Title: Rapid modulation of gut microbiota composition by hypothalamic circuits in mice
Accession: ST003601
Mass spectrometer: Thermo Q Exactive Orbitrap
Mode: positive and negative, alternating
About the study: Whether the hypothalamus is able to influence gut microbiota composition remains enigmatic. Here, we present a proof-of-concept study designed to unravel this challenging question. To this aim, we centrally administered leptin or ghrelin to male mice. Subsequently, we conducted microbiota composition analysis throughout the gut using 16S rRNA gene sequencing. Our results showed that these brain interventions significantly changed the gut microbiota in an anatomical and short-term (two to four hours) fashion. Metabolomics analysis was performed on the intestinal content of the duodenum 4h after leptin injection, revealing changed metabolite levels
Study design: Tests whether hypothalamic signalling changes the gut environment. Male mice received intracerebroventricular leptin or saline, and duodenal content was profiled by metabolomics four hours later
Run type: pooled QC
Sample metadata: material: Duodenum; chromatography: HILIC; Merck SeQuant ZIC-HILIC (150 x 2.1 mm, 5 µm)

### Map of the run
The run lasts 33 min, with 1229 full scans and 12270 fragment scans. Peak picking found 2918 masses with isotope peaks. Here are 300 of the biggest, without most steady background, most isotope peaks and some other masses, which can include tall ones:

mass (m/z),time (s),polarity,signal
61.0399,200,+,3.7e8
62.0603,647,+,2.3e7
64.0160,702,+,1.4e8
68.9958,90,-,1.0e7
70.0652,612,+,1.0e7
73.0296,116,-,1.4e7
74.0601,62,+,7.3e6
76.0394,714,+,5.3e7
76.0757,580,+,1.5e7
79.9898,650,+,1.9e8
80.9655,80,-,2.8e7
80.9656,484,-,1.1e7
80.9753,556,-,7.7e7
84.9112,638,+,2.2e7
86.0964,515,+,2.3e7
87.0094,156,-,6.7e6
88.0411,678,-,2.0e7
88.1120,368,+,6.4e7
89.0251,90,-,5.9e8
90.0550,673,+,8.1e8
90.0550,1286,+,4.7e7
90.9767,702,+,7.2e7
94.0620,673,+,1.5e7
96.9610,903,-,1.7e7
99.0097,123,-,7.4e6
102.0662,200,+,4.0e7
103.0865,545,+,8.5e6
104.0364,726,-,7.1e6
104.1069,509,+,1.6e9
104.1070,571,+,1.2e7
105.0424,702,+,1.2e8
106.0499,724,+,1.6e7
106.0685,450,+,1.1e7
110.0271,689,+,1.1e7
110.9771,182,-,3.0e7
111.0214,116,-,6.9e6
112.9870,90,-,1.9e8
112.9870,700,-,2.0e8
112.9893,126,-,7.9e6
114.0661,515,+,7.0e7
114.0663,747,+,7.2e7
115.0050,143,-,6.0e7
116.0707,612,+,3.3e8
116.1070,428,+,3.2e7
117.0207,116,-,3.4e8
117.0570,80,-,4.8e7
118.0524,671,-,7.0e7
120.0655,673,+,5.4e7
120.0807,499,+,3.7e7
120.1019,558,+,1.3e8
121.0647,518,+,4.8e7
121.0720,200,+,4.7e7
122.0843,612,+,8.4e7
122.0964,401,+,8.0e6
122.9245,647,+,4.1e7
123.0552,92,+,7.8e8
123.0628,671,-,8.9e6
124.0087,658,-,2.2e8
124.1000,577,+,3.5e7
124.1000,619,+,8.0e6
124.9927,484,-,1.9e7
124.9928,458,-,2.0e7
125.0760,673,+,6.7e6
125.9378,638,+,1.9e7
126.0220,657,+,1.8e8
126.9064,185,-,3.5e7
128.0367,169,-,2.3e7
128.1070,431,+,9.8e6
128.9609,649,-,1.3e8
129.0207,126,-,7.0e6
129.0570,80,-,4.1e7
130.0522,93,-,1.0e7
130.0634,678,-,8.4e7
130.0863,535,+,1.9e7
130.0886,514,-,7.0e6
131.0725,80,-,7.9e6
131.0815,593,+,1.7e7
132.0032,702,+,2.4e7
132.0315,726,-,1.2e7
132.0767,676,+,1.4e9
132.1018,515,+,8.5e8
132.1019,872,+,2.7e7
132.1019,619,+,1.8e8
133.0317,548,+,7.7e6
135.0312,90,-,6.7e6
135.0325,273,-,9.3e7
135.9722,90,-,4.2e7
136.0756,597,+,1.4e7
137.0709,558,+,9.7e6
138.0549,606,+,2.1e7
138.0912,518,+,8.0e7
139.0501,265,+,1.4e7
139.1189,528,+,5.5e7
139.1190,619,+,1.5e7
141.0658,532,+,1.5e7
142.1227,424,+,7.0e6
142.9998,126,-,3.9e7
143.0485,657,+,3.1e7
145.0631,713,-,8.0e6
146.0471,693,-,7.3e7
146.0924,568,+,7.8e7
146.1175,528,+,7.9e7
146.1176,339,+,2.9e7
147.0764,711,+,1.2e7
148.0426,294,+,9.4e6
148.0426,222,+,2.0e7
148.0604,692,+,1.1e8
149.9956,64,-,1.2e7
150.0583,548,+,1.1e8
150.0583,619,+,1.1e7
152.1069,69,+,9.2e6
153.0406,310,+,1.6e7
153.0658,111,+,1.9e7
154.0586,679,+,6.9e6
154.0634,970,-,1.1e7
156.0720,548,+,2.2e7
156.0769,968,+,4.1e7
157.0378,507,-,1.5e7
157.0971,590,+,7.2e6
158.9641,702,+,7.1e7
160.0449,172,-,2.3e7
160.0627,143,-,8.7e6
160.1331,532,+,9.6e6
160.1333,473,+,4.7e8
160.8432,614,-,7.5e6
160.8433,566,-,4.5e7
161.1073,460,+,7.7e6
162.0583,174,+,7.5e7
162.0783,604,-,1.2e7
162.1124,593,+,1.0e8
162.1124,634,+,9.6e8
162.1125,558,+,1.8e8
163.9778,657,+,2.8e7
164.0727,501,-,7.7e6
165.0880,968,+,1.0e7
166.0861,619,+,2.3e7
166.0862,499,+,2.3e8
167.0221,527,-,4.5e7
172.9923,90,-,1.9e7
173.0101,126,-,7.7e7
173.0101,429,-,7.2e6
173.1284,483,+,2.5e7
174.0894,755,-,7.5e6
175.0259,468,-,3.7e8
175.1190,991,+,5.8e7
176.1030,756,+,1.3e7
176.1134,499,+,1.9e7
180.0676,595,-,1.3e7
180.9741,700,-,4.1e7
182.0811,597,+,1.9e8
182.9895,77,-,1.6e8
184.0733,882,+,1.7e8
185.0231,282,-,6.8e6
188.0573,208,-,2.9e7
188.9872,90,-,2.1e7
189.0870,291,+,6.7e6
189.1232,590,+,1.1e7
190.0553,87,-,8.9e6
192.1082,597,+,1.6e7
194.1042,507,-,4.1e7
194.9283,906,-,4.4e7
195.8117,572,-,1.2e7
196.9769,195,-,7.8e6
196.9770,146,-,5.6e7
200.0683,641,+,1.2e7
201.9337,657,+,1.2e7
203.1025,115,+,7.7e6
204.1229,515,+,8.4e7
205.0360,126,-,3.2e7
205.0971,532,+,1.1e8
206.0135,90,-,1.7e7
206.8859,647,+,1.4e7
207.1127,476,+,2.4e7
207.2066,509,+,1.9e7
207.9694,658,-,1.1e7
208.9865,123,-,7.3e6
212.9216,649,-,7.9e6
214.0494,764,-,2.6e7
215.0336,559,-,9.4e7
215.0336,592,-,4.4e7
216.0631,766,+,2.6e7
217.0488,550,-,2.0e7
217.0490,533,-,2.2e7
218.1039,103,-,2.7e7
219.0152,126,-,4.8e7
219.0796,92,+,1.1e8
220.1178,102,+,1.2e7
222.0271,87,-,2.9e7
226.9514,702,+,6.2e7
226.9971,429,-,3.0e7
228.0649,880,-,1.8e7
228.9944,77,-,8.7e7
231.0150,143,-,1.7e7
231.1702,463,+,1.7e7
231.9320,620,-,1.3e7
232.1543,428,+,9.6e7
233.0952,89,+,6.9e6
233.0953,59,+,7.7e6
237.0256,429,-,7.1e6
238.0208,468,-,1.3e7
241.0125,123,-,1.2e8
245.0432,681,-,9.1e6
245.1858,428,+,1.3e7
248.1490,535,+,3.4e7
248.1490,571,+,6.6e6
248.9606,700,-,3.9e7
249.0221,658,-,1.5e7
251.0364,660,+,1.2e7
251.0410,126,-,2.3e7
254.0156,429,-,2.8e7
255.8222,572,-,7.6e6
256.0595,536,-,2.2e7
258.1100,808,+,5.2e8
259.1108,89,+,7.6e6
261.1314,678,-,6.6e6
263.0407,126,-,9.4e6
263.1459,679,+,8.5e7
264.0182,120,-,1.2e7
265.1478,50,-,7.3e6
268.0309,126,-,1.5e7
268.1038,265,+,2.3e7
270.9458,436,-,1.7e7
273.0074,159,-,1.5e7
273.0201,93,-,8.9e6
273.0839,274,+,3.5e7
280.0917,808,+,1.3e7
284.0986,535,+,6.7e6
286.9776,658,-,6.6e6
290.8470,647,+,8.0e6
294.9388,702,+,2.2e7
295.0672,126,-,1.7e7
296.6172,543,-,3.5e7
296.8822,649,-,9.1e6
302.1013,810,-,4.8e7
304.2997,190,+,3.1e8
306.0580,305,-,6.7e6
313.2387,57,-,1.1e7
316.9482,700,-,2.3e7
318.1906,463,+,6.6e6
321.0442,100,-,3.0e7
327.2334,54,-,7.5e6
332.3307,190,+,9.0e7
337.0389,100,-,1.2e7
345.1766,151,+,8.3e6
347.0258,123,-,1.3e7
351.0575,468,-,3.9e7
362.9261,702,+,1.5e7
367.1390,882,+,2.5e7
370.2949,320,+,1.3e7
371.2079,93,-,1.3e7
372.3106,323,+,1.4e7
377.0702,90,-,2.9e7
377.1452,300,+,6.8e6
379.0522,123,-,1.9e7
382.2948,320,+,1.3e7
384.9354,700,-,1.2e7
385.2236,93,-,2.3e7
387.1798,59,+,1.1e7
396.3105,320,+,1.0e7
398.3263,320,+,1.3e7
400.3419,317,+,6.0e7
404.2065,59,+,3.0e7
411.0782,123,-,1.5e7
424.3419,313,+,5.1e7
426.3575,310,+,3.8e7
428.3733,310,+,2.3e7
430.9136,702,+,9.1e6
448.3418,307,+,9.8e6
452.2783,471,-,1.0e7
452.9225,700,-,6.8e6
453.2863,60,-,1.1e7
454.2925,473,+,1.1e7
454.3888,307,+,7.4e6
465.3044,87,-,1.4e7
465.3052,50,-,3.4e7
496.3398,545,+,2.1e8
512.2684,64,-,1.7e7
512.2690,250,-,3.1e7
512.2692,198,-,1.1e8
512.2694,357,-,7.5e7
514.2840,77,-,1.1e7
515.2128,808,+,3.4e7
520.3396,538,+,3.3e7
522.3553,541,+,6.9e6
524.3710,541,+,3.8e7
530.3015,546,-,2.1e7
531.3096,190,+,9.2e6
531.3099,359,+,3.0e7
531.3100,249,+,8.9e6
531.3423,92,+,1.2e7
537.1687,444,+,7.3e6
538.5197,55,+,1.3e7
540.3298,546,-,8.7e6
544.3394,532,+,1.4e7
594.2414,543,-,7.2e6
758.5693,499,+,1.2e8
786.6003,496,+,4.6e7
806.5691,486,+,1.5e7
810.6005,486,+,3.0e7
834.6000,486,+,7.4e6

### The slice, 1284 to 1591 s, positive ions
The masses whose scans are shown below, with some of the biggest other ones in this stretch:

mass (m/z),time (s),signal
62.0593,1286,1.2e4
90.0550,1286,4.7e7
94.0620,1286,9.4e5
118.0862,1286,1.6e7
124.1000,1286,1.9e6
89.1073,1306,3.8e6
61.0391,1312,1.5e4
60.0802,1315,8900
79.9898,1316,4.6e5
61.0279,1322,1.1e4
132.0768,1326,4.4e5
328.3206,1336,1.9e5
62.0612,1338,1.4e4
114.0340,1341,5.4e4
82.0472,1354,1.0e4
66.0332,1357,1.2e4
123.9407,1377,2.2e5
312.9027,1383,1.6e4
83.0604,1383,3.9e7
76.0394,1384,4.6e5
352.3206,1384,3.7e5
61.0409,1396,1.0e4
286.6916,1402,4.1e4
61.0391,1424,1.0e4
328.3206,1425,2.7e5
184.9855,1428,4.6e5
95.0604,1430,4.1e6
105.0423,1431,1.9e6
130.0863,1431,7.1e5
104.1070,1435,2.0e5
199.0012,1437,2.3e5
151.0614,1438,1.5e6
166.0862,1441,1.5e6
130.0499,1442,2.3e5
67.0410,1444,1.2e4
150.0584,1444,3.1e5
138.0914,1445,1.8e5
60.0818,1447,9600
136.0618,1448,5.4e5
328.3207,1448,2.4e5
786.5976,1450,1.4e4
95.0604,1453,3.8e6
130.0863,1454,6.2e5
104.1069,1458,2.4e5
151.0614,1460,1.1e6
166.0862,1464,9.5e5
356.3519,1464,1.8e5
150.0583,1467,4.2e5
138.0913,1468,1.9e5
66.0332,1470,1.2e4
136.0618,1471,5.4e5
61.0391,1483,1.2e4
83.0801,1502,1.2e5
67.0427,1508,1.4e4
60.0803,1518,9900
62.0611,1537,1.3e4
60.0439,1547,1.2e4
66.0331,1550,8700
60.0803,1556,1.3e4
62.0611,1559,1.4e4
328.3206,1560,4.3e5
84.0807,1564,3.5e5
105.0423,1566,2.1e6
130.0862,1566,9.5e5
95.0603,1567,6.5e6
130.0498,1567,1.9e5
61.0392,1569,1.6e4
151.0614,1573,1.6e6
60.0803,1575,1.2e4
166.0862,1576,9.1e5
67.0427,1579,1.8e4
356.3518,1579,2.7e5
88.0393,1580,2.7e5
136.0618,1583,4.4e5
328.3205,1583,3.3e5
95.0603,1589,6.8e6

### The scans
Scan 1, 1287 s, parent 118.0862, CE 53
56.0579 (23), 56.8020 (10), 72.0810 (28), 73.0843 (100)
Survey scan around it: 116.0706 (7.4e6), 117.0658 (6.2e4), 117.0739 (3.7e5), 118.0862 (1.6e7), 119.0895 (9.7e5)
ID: The ion is C5H12NO2+. Some main peaks are unassigned, so the spectrum may be mixed.

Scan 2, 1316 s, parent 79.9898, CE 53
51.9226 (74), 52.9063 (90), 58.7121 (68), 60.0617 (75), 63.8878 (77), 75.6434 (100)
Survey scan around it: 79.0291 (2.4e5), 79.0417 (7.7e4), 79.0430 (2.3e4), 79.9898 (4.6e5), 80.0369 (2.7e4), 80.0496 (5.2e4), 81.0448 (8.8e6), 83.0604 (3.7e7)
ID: Likely inorganic or metal-containing ion. (p = 0.65)

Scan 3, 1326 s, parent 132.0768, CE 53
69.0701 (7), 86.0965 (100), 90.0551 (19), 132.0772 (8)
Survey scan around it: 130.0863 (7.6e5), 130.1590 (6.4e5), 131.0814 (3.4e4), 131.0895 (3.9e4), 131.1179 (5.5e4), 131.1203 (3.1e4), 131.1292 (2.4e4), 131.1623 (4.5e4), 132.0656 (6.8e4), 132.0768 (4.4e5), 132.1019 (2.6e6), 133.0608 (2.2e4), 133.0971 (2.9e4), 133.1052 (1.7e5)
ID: The ion is C4H10N3O2+. Some main peaks are unassigned, so the spectrum may be mixed. The spectrum may be mixed.

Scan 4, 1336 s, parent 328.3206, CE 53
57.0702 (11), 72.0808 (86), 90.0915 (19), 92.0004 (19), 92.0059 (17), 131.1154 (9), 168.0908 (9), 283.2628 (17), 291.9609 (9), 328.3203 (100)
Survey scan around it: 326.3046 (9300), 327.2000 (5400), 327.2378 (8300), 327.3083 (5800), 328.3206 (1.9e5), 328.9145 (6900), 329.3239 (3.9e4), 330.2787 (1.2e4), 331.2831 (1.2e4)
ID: Best ion formula, uncertain: C20H42NO2+. The call may need more than this one scan. (p = 0.71).
Peak formulas, by exact mass: 328.3203 C20H42NO2+ precursor; 283.2628 C18H35O2+ (C2H7N lost); 90.0915 C4H12NO+; 72.0808 C4H10N+; 57.0702 C4H9+
Ranked candidates for C20H41NO2 [M+H]+: 1-(dimethylamino)ethyl hexadecanoate, CCCCCCCCCCCCCCCC(=O)OC(C)N(C)C (0.12); 2-(dimethylamino)ethyl hexadecanoate, CCCCCCCCCCCCCCCC(=O)OCCN(C)C (0.09); other (0.79)

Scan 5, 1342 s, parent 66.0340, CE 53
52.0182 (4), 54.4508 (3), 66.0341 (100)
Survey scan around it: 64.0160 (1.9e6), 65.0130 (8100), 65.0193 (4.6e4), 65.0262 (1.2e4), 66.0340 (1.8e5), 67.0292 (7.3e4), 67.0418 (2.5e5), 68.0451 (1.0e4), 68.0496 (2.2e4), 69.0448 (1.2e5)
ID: Best ion formula, uncertain: C4H4N+. Another ion of the same compound would help confirm this. (p = 0.87).
Peak formulas, by exact mass: 66.0341 C4H4N+ precursor; 52.0182 C3H2N+ (CH2 lost)

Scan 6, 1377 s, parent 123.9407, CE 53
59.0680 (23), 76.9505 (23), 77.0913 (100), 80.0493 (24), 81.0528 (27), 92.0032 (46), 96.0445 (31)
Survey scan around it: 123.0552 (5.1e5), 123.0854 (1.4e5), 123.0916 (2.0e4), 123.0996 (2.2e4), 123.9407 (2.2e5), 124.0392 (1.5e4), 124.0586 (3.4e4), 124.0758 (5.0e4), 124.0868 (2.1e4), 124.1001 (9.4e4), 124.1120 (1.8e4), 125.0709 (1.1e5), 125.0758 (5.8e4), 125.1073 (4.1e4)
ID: Unknown. The spectrum may be mixed.

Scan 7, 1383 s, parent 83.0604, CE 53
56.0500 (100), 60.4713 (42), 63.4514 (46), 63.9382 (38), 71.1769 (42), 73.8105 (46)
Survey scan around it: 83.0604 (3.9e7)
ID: Likely formula C4H6N2 ([M+H]+, ion C4H7N2+). Some main peaks are unassigned, so the spectrum may be mixed.

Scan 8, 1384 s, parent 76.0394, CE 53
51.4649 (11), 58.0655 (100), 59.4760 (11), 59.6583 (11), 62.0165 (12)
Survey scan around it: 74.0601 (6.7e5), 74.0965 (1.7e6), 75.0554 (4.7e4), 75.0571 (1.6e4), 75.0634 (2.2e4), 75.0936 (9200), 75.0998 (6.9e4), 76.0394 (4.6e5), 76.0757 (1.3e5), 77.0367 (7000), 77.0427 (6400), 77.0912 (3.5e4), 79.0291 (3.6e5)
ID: The ion is C2H6NO2+. This scan alone may not settle the call. Some main peaks are unassigned, so the spectrum may be mixed.

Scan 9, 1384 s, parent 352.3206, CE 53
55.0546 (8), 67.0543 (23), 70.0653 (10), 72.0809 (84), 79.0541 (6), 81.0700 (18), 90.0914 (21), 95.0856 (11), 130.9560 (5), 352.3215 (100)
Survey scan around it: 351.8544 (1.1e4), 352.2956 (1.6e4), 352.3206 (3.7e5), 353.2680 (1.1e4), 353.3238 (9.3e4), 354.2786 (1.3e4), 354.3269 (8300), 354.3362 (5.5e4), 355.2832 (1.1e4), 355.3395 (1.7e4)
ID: [M+H]+ of C22H41NO2; a weak lead is 2-(dimethylamino)ethyl (9Z,12Z)-octadeca-9,12-dienoate, CCCCCC=CCC=CCCCCCCCC(=O)OCCN(C)C or something close to it. (p = 0.55). Likely class: Fatty Acyls.
Peak formulas, by exact mass: 352.3215 C22H42NO2+ precursor; 95.0856 C7H11+; 90.0914 C4H12NO+; 81.0700 C6H9+; 79.0541 C6H7+; 72.0809 C4H10N+; 70.0653 C4H8N+; 67.0543 C5H7+; 55.0546 C4H7+

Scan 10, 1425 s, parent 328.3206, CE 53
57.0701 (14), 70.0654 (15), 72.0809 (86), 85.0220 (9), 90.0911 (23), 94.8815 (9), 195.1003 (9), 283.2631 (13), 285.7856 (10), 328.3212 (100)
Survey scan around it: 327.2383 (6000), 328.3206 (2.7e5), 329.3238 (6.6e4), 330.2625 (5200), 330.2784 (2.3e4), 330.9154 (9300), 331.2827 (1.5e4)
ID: Likely formula C20H41NO2 ([M+H]+, ion C20H42NO2+). (p = 0.96).
Peak formulas, by exact mass: 328.3212 C20H42NO2+ precursor; 283.2631 C18H35O2+ (C2H7N lost); 90.0911 C4H12NO+; 72.0809 C4H10N+; 70.0654 C4H8N+; 57.0701 C4H9+
Ranked candidates for C20H41NO2 [M+H]+: 2-(dimethylamino)ethyl hexadecanoate, CCCCCCCCCCCCCCCC(=O)OCCN(C)C (0.16); 1-(dimethylamino)ethyl hexadecanoate, CCCCCCCCCCCCCCCC(=O)OC(C)N(C)C (0.09); other (0.75)

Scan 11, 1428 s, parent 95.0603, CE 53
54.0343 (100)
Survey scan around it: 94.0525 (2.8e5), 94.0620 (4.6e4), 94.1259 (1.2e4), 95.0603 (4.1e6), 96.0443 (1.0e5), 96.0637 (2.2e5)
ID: The ion is C5H7N2+. (p = 1.00).
Peak formulas, by exact mass: 54.0343 C3H4N+ (C2H3N lost)

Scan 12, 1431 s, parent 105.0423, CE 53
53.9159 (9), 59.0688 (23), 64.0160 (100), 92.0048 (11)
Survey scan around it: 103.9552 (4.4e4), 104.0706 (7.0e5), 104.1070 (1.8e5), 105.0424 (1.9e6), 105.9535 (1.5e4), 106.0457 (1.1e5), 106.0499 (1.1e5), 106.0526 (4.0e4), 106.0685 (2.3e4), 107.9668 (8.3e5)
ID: The ion is C4H6N2Na+. Another ion of the same compound would help confirm this. (p = 0.98).
Peak formulas, by exact mass: 64.0160 C2H3NNa+ (C2H3N lost)

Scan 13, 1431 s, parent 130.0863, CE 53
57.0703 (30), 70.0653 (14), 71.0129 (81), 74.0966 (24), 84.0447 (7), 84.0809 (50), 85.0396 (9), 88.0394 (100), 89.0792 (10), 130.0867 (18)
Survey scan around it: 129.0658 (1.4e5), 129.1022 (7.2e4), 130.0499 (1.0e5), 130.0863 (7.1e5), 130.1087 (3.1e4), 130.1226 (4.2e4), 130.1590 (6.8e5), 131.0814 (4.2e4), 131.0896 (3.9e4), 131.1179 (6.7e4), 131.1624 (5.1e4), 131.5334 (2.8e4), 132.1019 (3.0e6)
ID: Likely formula C6H11NO2 ([M+H]+, ion C6H12NO2+). (p = 0.96).
Peak formulas, by exact mass: 130.0867 C6H12NO2+ precursor; 88.0394 C3H6NO2+ (C3H6 lost); 84.0809 C5H10N+ (CH2O2 lost); 84.0447 C4H6NO+ (C2H6O lost); 74.0966 C4H12N+ (C2O2 lost); 71.0129 C3H3O2+ (C3H9N lost); 70.0653 C4H8N+ (C2H4O2 lost); 57.0703 C4H9+ (C2H3NO2 lost)
Ranked candidates for C6H11NO2 [M+H]+: Pipecolic acid, O=C(O)C1CCCCN1 (0.33); 2-iminohexanoic acid, CCCCC(=N)C(=O)O (0.04); other (0.63)

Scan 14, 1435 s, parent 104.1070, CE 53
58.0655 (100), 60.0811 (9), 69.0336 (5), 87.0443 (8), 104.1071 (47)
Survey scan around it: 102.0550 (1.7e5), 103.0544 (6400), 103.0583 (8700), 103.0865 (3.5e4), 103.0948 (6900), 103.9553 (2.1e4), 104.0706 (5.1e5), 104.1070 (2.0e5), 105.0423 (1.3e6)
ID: The ion is C5H14NO+. (p = 1.00).
Peak formulas, by exact mass: 104.1071 C5H14NO+ precursor; 60.0811 C3H10N+ (C2H4O lost); 58.0655 C3H8N+ (C2H6O lost)

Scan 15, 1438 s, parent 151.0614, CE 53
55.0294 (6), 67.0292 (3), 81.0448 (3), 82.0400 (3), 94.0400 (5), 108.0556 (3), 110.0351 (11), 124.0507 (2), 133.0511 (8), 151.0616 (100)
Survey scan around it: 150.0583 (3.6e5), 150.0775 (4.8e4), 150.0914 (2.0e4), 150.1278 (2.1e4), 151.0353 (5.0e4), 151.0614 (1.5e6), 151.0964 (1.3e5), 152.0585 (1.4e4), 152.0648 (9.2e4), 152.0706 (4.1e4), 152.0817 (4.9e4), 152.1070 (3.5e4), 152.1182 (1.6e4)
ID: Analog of Hypoxanthine (O=c1[nH]cnc2[nH]cnc12); mass difference +14.0157, +CH2. Ion C6H7N4O+, neutral C6H6N4O. Treat the relationship as a lead only.
Peak formulas, by exact mass: 151.0616 C6H7N4O+ precursor; 133.0511 C6H5N4+ (H2O lost); 124.0507 C5H6N3O+ (HCN lost); 110.0351 C4H4N3O+ (C2H3N lost); 108.0556 C5H6N3+ (HNCO lost); 94.0400 C4H4N3+ (C2H3NO lost); 82.0400 C3H4N3+ (C3H3NO lost); 81.0448 C4H5N2+ (C2H2N2O lost); 67.0292 C3H3N2+ (C3H4N2O lost); 55.0294 C2H3N2+ (C4H4N2O lost)

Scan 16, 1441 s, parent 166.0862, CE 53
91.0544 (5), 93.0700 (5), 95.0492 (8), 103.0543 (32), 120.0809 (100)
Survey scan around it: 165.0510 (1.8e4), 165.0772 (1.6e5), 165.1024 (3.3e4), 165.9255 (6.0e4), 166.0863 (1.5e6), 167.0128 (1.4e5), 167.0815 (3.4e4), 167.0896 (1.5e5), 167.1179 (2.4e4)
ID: C9H11NO2, seen as [M+H]+. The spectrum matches Phenylalanine, NC(Cc1ccccc1)C(=O)O (MSI level 2). A positional isomer or stereoisomer could give the same spectrum.
Peak formulas, by exact mass: 120.0809 C8H10N+ phenylalanine immonium; 103.0543 C8H7+ (CH5NO2 lost); 95.0492 C6H7O+ (C3H5NO lost); 93.0700 C7H9+ (C2H3NO2 lost); 91.0544 C7H7+ benzyl/tropylium

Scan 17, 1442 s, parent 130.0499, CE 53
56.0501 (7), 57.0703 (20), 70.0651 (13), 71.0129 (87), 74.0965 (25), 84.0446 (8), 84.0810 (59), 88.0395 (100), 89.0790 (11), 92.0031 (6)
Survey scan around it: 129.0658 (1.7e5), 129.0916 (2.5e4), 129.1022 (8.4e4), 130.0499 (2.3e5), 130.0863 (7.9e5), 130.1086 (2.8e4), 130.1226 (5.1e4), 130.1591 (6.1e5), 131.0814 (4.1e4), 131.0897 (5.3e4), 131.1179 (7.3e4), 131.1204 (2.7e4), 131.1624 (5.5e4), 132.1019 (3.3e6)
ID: Likely formula C5H7NO3 ([M+H]+, ion C5H8NO3+). (p = 0.86) The spectrum may be mixed.
Peak formulas, by exact mass: 88.0395 C3H6NO2+ (C2H2O lost); 84.0446 C4H6NO+ (CH2O2 lost); 71.0129 C3H3O2+ (C2H5NO lost); 56.0501 C3H6N+ (C2H2O3 lost)

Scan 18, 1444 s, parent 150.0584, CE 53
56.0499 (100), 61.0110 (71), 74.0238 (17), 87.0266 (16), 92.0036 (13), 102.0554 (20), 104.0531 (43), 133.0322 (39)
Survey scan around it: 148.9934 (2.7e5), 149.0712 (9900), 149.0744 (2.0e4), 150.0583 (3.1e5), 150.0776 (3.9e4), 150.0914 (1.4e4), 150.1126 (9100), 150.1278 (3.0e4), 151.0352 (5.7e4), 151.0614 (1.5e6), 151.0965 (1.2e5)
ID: Level 2: Methionine | C5H11NO2S | [M+H]+ | C(CSC)C(N)C(=O)O.
Peak formulas, by exact mass: 133.0322 C5H9O2S+ (NH3 lost); 104.0531 C4H10NS+ (CH2O2 lost); 102.0554 C4H8NO2+ (CH4S lost); 87.0266 C4H7S+ (CH5NO2 lost); 74.0238 C2H4NO2+ (C3H8S lost); 61.0110 C2H5S+ (C3H7NO2 lost); 56.0499 C3H6N+ (C2H6O2S lost)

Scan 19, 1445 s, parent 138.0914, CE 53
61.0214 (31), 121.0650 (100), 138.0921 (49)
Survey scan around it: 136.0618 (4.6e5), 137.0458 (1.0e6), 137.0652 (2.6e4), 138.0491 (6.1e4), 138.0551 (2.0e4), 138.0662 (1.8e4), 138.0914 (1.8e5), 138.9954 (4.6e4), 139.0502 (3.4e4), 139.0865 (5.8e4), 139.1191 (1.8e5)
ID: The ion is C8H12NO+. (p = 1.00).
Peak formulas, by exact mass: 138.0921 C8H12NO+ precursor; 121.0650 C8H9O+ (NH3 lost)

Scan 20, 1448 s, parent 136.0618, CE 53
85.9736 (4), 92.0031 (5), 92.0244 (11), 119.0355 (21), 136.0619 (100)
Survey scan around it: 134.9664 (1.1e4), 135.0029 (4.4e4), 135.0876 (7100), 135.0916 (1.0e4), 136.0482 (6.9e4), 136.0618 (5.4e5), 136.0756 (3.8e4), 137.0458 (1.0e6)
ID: The ion is C5H6N5+. (p = 1.00).
Peak formulas, by exact mass: 136.0619 C5H6N5+ precursor; 119.0355 C5H3N4+ (NH3 lost); 92.0244 C4H2N3+ (CH4N2 lost)

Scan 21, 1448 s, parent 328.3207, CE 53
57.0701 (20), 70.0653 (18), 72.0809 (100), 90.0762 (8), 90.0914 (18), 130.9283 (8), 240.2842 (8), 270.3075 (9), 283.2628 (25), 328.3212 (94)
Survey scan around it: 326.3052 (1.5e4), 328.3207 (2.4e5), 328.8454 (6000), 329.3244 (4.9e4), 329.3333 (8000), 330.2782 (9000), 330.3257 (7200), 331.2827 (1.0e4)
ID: Likely formula C20H41NO2 ([M+H]+, ion C20H42NO2+). (p = 0.96).
Peak formulas, by exact mass: 328.3212 C20H42NO2+ precursor; 283.2628 C18H35O2+ (C2H7N lost); 90.0914 C4H12NO+; 72.0809 C4H10N+; 70.0653 C4H8N+; 57.0701 C4H9+
Ranked candidates for C20H41NO2 [M+H]+: 2-(dimethylamino)ethyl hexadecanoate, CCCCCCCCCCCCCCCC(=O)OCCN(C)C (0.16); 1-(dimethylamino)ethyl hexadecanoate, CCCCCCCCCCCCCCCC(=O)OC(C)N(C)C (0.09); other (0.75)

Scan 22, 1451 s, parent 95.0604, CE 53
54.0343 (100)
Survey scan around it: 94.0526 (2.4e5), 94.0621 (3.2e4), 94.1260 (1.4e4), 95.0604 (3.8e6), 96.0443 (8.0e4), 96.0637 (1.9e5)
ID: The ion is C5H7N2+. (p = 1.00).
Peak formulas, by exact mass: 54.0343 C3H4N+ (C2H3N lost)

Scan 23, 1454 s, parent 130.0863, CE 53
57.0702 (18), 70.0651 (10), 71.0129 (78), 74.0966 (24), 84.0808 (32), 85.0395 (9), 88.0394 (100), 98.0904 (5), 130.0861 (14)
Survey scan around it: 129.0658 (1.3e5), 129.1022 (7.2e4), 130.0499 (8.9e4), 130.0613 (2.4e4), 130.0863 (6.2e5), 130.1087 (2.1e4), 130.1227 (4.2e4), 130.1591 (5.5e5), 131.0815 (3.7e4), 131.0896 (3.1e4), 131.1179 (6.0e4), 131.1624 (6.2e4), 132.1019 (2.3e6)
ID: Likely formula C6H11NO2 ([M+H]+, ion C6H12NO2+). (p = 0.94).
Peak formulas, by exact mass: 130.0861 C6H12NO2+ precursor; 88.0394 C3H6NO2+ (C3H6 lost); 84.0808 C5H10N+ (CH2O2 lost); 74.0966 C4H12N+ (C2O2 lost); 71.0129 C3H3O2+ (C3H9N lost); 70.0651 C4H8N+ (C2H4O2 lost); 57.0702 C4H9+ (C2H3NO2 lost)
Ranked candidates for C6H11NO2 [M+H]+: CC(C)NC(=O)C=CO (in silico) (0.09); 3-propoxyprop-2-enamide, CCCOC=CC(N)=O (0.03); 3-hydroxy-N-propylprop-2-enamide, CCCNC(=O)C=CO (0.03); other (0.85)

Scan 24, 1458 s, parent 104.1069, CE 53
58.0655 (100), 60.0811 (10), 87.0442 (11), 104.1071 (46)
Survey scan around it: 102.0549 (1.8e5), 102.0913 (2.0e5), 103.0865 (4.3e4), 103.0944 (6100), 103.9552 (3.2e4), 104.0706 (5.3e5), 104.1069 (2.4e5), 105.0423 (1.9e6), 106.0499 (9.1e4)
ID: The ion is C5H14NO+. (p = 1.00). Likely class: Organonitrogen compounds.
Peak formulas, by exact mass: 104.1071 C5H14NO+ precursor; 60.0811 C3H10N+ (C2H4O lost); 58.0655 C3H8N+ (C2H6O lost)

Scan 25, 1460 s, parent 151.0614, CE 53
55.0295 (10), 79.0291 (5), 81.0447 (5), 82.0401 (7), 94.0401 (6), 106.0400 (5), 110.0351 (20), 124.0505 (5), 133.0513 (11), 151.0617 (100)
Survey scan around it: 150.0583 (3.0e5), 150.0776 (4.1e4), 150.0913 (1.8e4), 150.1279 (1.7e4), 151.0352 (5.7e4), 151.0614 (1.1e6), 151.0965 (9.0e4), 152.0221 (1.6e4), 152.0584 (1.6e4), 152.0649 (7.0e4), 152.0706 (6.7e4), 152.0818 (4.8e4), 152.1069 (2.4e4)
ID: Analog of Hypoxanthine (O=c1[nH]cnc2[nH]cnc12); mass difference +14.0157, +CH2. Likely C6H6N4O, observed as [M+H]+. The formula is firmer than the structure.
Peak formulas, by exact mass: 151.0617 C6H7N4O+ precursor; 133.0513 C6H5N4+ (H2O lost); 124.0505 C5H6N3O+ (HCN lost); 110.0351 C4H4N3O+ (C2H3N lost); 106.0400 C5H4N3+ (CH3NO lost); 94.0401 C4H4N3+ (C2H3NO lost); 82.0401 C3H4N3+ (C3H3NO lost); 81.0447 C4H5N2+ (C2H2N2O lost); 79.0291 C4H3N2+ (C2H4N2O lost); 55.0295 C2H3N2+ (C4H4N2O lost)

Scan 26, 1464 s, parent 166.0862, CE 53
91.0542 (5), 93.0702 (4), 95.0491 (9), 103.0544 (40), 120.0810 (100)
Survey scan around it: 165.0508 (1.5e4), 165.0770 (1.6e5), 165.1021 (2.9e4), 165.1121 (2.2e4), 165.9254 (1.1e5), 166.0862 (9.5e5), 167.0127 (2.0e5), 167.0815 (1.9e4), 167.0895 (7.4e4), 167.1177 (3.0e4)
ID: Putatively Phenylalanine (C9H11NO2, [M+H]+): NC(Cc1ccccc1)C(=O)O.
Peak formulas, by exact mass: 120.0810 C8H10N+ phenylalanine immonium; 103.0544 C8H7+ (CH5NO2 lost); 95.0491 C6H7O+ (C3H5NO lost); 93.0702 C7H9+ (C2H3NO2 lost); 91.0542 C7H7+ benzyl/tropylium

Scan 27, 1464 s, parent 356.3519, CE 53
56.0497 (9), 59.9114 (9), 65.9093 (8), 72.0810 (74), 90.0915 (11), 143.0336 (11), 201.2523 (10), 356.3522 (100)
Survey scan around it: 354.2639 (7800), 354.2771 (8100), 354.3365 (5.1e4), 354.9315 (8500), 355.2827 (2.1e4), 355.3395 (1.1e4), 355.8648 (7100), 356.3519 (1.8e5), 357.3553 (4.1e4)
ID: The ion is C22H46NO2+. (p = 0.97).
Peak formulas, by exact mass: 356.3522 C22H46NO2+ precursor; 90.0915 C4H12NO+; 72.0810 C4H10N+; 56.0497 C3H6N+

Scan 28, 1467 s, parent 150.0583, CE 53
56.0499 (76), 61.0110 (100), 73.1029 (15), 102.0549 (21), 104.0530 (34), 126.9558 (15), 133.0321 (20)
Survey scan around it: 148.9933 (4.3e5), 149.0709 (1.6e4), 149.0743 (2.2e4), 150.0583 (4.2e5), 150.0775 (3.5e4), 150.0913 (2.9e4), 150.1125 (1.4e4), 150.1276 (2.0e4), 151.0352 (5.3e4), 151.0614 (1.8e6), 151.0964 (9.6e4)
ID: Methionine, C5H11NO2S, [M+H]+, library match (level 2). SMILES CSCCC(N)C(=O)O.
Peak formulas, by exact mass: 133.0321 C5H9O2S+ (NH3 lost); 104.0530 C4H10NS+ (CH2O2 lost); 102.0549 C4H8NO2+ (CH4S lost); 61.0110 C2H5S+ (C3H7NO2 lost); 56.0499 C3H6N+ (C2H6O2S lost)

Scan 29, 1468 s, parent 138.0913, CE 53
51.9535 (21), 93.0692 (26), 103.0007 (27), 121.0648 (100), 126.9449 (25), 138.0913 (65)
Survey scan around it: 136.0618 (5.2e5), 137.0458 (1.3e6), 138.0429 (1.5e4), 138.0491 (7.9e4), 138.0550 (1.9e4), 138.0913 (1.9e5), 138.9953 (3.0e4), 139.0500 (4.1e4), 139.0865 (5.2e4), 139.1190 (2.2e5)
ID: The ion is C8H12NO+. (p = 1.00).
Peak formulas, by exact mass: 138.0913 C8H12NO+ precursor; 121.0648 C8H9O+ (NH3 lost); 93.0692 C7H9+ (CH3NO lost)

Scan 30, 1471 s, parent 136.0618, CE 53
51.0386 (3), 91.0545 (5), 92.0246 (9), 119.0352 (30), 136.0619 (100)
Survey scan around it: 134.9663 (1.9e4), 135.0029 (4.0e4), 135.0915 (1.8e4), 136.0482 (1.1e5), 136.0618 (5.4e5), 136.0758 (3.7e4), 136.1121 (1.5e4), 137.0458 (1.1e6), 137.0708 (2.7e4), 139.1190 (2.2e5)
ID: The ion is C5H6N5+. (p = 1.00).
Peak formulas, by exact mass: 136.0619 C5H6N5+ precursor; 119.0352 C5H3N4+ (NH3 lost); 92.0246 C4H2N3+ (CH4N2 lost)

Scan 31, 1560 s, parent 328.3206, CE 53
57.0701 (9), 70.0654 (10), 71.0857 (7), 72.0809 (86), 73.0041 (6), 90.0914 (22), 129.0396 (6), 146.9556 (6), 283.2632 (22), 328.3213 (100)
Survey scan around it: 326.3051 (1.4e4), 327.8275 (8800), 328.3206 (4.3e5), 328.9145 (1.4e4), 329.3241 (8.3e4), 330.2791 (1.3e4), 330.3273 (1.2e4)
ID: Likely formula C20H41NO2 ([M+H]+, ion C20H42NO2+). (p = 0.97).
Peak formulas, by exact mass: 328.3213 C20H42NO2+ precursor; 283.2632 C18H35O2+ (C2H7N lost); 90.0914 C4H12NO+; 72.0809 C4H10N+; 71.0857 C5H11+; 70.0654 C4H8N+; 57.0701 C4H9+
Ranked candidates for C20H41NO2 [M+H]+: 2-(dimethylamino)ethyl hexadecanoate, CCCCCCCCCCCCCCCC(=O)OCCN(C)C (0.16); 1-(dimethylamino)ethyl hexadecanoate, CCCCCCCCCCCCCCCC(=O)OC(C)N(C)C (0.09); other (0.75)

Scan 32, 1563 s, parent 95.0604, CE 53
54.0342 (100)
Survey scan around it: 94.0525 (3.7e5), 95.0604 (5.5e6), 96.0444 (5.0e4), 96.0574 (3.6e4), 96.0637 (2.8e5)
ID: The ion is C5H7N2+. (p = 1.00).
Peak formulas, by exact mass: 54.0342 C3H4N+ (C2H3N lost)

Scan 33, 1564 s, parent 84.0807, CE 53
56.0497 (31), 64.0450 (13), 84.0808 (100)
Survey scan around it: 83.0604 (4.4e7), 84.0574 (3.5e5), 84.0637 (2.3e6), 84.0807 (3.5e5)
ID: The ion is C5H10N+. May be an in-source fragment. (p = 1.00).
Peak formulas, by exact mass: 84.0808 C5H10N+ precursor; 56.0497 C3H6N+ (C2H4 lost)

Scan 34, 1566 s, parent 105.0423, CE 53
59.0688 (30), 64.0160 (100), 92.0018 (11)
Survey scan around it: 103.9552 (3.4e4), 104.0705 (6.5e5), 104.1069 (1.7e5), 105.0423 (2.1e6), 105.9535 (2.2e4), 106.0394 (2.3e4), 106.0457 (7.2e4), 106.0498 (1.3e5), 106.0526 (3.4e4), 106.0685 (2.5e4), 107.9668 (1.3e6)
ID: The ion is C4H6N2Na+. Another ion of the same compound would help confirm this. (p = 0.98).
Peak formulas, by exact mass: 64.0160 C2H3NNa+ (C2H3N lost)

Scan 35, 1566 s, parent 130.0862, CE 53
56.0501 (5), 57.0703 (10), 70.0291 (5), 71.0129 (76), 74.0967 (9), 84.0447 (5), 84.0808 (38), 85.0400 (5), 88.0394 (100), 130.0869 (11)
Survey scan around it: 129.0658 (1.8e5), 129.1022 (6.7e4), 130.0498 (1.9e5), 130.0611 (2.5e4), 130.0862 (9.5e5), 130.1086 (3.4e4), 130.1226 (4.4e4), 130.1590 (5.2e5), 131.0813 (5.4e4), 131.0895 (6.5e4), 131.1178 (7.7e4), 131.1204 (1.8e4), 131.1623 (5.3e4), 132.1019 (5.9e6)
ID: The ion is C6H12NO2+. (p = 1.00).
Peak formulas, by exact mass: 130.0869 C6H12NO2+ precursor; 88.0394 C3H6NO2+ (C3H6 lost); 84.0808 C5H10N+ (CH2O2 lost); 84.0447 C4H6NO+ (C2H6O lost); 74.0967 C4H12N+ (C2O2 lost); 71.0129 C3H3O2+ (C3H9N lost); 70.0291 C3H4NO+ (C3H8O lost); 57.0703 C4H9+ (C2H3NO2 lost); 56.0501 C3H6N+ (C3H6O2 lost)

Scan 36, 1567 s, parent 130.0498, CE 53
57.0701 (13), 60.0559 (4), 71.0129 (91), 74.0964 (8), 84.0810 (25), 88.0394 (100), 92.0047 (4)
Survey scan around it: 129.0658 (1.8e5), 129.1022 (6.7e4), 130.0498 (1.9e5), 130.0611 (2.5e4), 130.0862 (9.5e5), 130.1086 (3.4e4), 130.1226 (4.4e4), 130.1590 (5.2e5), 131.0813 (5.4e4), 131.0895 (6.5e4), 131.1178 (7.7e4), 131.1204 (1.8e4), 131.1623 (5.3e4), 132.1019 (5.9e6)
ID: Likely formula C5H7NO3 ([M+H]+, ion C5H8NO3+). (p = 0.87) The spectrum may be mixed.
Peak formulas, by exact mass: 88.0394 C3H6NO2+ (C2H2O lost); 71.0129 C3H3O2+ (C2H5NO lost)

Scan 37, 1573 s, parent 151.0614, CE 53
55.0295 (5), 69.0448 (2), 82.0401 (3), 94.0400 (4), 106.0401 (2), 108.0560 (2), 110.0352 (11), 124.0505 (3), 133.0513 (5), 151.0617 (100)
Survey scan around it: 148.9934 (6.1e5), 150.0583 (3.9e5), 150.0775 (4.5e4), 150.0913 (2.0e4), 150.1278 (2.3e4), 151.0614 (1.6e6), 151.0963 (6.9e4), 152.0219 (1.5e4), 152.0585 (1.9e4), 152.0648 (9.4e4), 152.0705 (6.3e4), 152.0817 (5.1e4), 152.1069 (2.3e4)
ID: Level 3: related to the [M+H]+ ion of Hypoxanthine, O=c1[nH]cnc2[nH]cnc12, with +CH2 (+14.0157 Da). Likely C6H6N4O, observed as [M+H]+. Treat the relationship as a lead only.
Peak formulas, by exact mass: 151.0617 C6H7N4O+ precursor; 133.0513 C6H5N4+ (H2O lost); 124.0505 C5H6N3O+ (HCN lost); 110.0352 C4H4N3O+ (C2H3N lost); 108.0560 C5H6N3+ (HNCO lost); 106.0401 C5H4N3+ (CH3NO lost); 94.0400 C4H4N3+ (C2H3NO lost); 82.0401 C3H4N3+ (C3H3NO lost); 69.0448 C3H5N2+ (C3H2N2O lost); 55.0295 C2H3N2+ (C4H4N2O lost)

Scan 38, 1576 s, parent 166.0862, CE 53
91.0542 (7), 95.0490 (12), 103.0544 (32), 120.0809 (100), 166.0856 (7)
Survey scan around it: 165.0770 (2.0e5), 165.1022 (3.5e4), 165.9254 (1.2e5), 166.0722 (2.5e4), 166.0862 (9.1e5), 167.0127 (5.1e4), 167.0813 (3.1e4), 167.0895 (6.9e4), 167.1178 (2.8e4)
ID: C9H11NO2, seen as [M+H]+. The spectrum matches Phenylalanine, NC(Cc1ccccc1)C(=O)O (MSI level 2).
Peak formulas, by exact mass: 166.0856 C9H12NO2+ precursor; 120.0809 C8H10N+ phenylalanine immonium; 103.0544 C8H7+ (CH5NO2 lost); 95.0490 C6H7O+ (C3H5NO lost); 91.0542 C7H7+ benzyl/tropylium

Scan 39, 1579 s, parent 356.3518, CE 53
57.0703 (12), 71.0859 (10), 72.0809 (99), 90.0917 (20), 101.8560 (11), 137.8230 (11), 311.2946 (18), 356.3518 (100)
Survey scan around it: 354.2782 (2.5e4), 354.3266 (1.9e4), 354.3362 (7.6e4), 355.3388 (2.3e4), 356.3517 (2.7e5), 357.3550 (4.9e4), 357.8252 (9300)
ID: Likely formula C22H45NO2 ([M+H]+, ion C22H46NO2+). (p = 0.97). Likely class: Fatty Acyls.
Peak formulas, by exact mass: 356.3518 C22H46NO2+ precursor; 311.2946 C20H39O2+ (C2H7N lost); 90.0917 C4H12NO+; 72.0809 C4H10N+; 71.0859 C5H11+; 57.0703 C4H9+
Ranked candidates for C22H45NO2 [M+H]+: 2-(dimethylamino)ethyl octadecanoate, CCCCCCCCCCCCCCCCCC(=O)OCCN(C)C (0.28); 1-(dimethylamino)ethyl octadecanoate, CCCCCCCCCCCCCCCCCC(=O)OC(C)N(C)C (0.04); other (0.68)

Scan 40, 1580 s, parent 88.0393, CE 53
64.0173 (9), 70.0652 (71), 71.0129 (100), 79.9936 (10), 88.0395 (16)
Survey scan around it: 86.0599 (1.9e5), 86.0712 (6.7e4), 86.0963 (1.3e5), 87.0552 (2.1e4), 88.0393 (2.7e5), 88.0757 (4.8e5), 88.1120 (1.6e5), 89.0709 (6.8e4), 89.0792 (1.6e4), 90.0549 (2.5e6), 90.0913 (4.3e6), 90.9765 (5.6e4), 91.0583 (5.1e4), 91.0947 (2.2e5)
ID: The ion is C3H6NO2+. (p = 1.00).
Peak formulas, by exact mass: 88.0395 C3H6NO2+ precursor; 71.0129 C3H3O2+ (NH3 lost)

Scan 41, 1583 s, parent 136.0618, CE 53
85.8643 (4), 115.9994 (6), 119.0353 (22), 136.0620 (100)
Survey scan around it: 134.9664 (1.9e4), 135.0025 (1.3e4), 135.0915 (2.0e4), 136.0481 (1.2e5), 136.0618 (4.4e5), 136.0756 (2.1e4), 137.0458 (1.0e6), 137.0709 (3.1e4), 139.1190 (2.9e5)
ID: The ion is C5H6N5+. (p = 1.00).
Peak formulas, by exact mass: 136.0620 C5H6N5+ precursor; 119.0353 C5H3N4+ (NH3 lost)

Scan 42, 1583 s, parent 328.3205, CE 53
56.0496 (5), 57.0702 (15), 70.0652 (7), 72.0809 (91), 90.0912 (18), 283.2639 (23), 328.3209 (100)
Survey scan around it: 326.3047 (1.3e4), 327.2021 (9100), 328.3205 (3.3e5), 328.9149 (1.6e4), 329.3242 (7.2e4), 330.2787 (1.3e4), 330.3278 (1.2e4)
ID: Likely formula C20H41NO2 ([M+H]+, ion C20H42NO2+). (p = 0.98). Likely class: Fatty Acyls.
Peak formulas, by exact mass: 328.3209 C20H42NO2+ precursor; 283.2639 C18H35O2+ (C2H7N lost); 90.0912 C4H12NO+; 72.0809 C4H10N+; 70.0652 C4H8N+; 57.0702 C4H9+; 56.0496 C3H6N+
Ranked candidates for C20H41NO2 [M+H]+: 2-(dimethylamino)ethyl hexadecanoate, CCCCCCCCCCCCCCCC(=O)OCCN(C)C (0.16); 1-(dimethylamino)ethyl hexadecanoate, CCCCCCCCCCCCCCCC(=O)OC(C)N(C)C (0.09); other (0.75)

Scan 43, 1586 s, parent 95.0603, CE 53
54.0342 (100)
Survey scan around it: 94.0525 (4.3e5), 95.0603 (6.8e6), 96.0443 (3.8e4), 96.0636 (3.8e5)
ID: The ion is C5H7N2+. (p = 1.00).
Peak formulas, by exact mass: 54.0342 C3H4N+ (C2H3N lost)

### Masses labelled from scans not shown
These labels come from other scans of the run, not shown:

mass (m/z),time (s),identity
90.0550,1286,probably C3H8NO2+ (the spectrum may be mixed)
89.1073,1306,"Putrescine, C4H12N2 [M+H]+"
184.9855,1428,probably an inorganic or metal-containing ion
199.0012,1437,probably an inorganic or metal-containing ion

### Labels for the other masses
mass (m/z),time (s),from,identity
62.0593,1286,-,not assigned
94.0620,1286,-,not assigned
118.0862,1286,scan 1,probably C5H12NO2+ (the spectrum may be mixed)
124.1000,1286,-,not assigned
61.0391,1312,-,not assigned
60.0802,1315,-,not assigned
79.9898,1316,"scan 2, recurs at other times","probably an inorganic or metal-containing ion (perhaps background, or a peak's tail)"
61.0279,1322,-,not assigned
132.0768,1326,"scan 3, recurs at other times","probably C4H10N3O2+ (the spectrum may be mixed) (perhaps background, or a peak's tail)"
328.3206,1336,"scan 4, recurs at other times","tentatively C20H42NO2+ (perhaps background, or a peak's tail)"
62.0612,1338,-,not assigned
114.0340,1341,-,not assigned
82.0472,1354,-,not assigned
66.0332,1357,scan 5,tentatively C4H4N+
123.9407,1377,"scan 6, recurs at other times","not assigned (perhaps background, or a peak's tail)"
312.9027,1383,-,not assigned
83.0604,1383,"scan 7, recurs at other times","probably C4H6N2 [M+H]+ (the spectrum may be mixed) (perhaps background, or a peak's tail)"
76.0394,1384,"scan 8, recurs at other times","probably C2H6NO2+ (the spectrum may be mixed) (perhaps background, or a peak's tail)"
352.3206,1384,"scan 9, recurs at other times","tentatively 2-(dimethylamino)ethyl (9Z,12Z)-octadeca-9,12-dienoate or an isomer, C22H41NO2 [M+H]+ (perhaps background, or a peak's tail)"
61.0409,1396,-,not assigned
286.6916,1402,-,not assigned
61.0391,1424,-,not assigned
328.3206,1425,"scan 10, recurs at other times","probably C20H41NO2 [M+H]+ (perhaps background, or a peak's tail)"
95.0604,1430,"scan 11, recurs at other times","C5H7N2+ (perhaps background, or a peak's tail)"
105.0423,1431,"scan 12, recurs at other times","probably C4H6N2Na+ (perhaps background, or a peak's tail)"
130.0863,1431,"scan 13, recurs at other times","probably C6H11NO2 [M+H]+ (perhaps background, or a peak's tail)"
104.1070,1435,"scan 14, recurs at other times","C5H14NO+ (perhaps background, or a peak's tail)"
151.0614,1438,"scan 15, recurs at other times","C6H7N4O+ (perhaps background, or a peak's tail)"
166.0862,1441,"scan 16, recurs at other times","putatively Phenylalanine, C9H11NO2 [M+H]+ (perhaps background, or a peak's tail)"
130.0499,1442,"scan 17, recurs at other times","probably C5H7NO3 [M+H]+ (the spectrum may be mixed) (perhaps background, or a peak's tail)"
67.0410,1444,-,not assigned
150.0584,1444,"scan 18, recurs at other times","putatively Methionine, C5H11NO2S [M+H]+ (perhaps background, or a peak's tail)"
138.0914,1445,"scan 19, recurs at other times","C8H12NO+ (perhaps background, or a peak's tail)"
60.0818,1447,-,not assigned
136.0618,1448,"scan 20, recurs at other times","C5H6N5+ (perhaps background, or a peak's tail)"
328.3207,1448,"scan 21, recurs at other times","probably C20H41NO2 [M+H]+ (perhaps background, or a peak's tail)"
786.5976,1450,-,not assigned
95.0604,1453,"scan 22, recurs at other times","C5H7N2+ (perhaps background, or a peak's tail)"
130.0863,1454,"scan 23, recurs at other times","probably C6H11NO2 [M+H]+ (perhaps background, or a peak's tail)"
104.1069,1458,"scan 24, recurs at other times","C5H14NO+ (perhaps background, or a peak's tail)"
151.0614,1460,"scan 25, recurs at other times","probably C6H6N4O [M+H]+ (perhaps background, or a peak's tail)"
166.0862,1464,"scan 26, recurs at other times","putatively Phenylalanine, C9H11NO2 [M+H]+ (perhaps background, or a peak's tail)"
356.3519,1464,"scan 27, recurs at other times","C22H46NO2+ (perhaps background, or a peak's tail)"
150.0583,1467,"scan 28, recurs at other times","putatively Methionine, C5H11NO2S [M+H]+ (perhaps background, or a peak's tail)"
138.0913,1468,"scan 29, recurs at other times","C8H12NO+ (perhaps background, or a peak's tail)"
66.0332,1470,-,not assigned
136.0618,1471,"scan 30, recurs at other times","C5H6N5+ (perhaps background, or a peak's tail)"
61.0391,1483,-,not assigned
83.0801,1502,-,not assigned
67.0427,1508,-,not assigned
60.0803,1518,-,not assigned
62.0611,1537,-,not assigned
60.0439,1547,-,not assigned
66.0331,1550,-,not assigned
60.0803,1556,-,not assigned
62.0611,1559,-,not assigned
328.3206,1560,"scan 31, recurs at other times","probably C20H41NO2 [M+H]+ (perhaps background, or a peak's tail)"
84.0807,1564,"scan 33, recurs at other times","C5H10N+ (perhaps background, or a peak's tail)"
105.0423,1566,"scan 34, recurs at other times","probably C4H6N2Na+ (perhaps background, or a peak's tail)"
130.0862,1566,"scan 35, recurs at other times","C6H12NO2+ (perhaps background, or a peak's tail)"
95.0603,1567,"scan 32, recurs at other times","C5H7N2+ (perhaps background, or a peak's tail)"
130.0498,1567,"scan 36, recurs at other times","probably C5H7NO3 [M+H]+ (the spectrum may be mixed) (perhaps background, or a peak's tail)"
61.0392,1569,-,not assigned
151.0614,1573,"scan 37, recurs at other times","probably C6H6N4O [M+H]+ (perhaps background, or a peak's tail)"
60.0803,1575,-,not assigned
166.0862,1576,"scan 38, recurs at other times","putatively Phenylalanine, C9H11NO2 [M+H]+ (perhaps background, or a peak's tail)"
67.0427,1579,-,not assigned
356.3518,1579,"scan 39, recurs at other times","probably C22H45NO2 [M+H]+ (perhaps background, or a peak's tail)"
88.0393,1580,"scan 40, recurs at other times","C3H6NO2+ (perhaps background, or a peak's tail)"
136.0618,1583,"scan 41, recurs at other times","C5H6N5+ (perhaps background, or a peak's tail)"
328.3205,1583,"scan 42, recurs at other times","probably C20H41NO2 [M+H]+ (perhaps background, or a peak's tail)"
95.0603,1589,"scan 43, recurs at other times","C5H7N2+ (perhaps background, or a peak's tail)"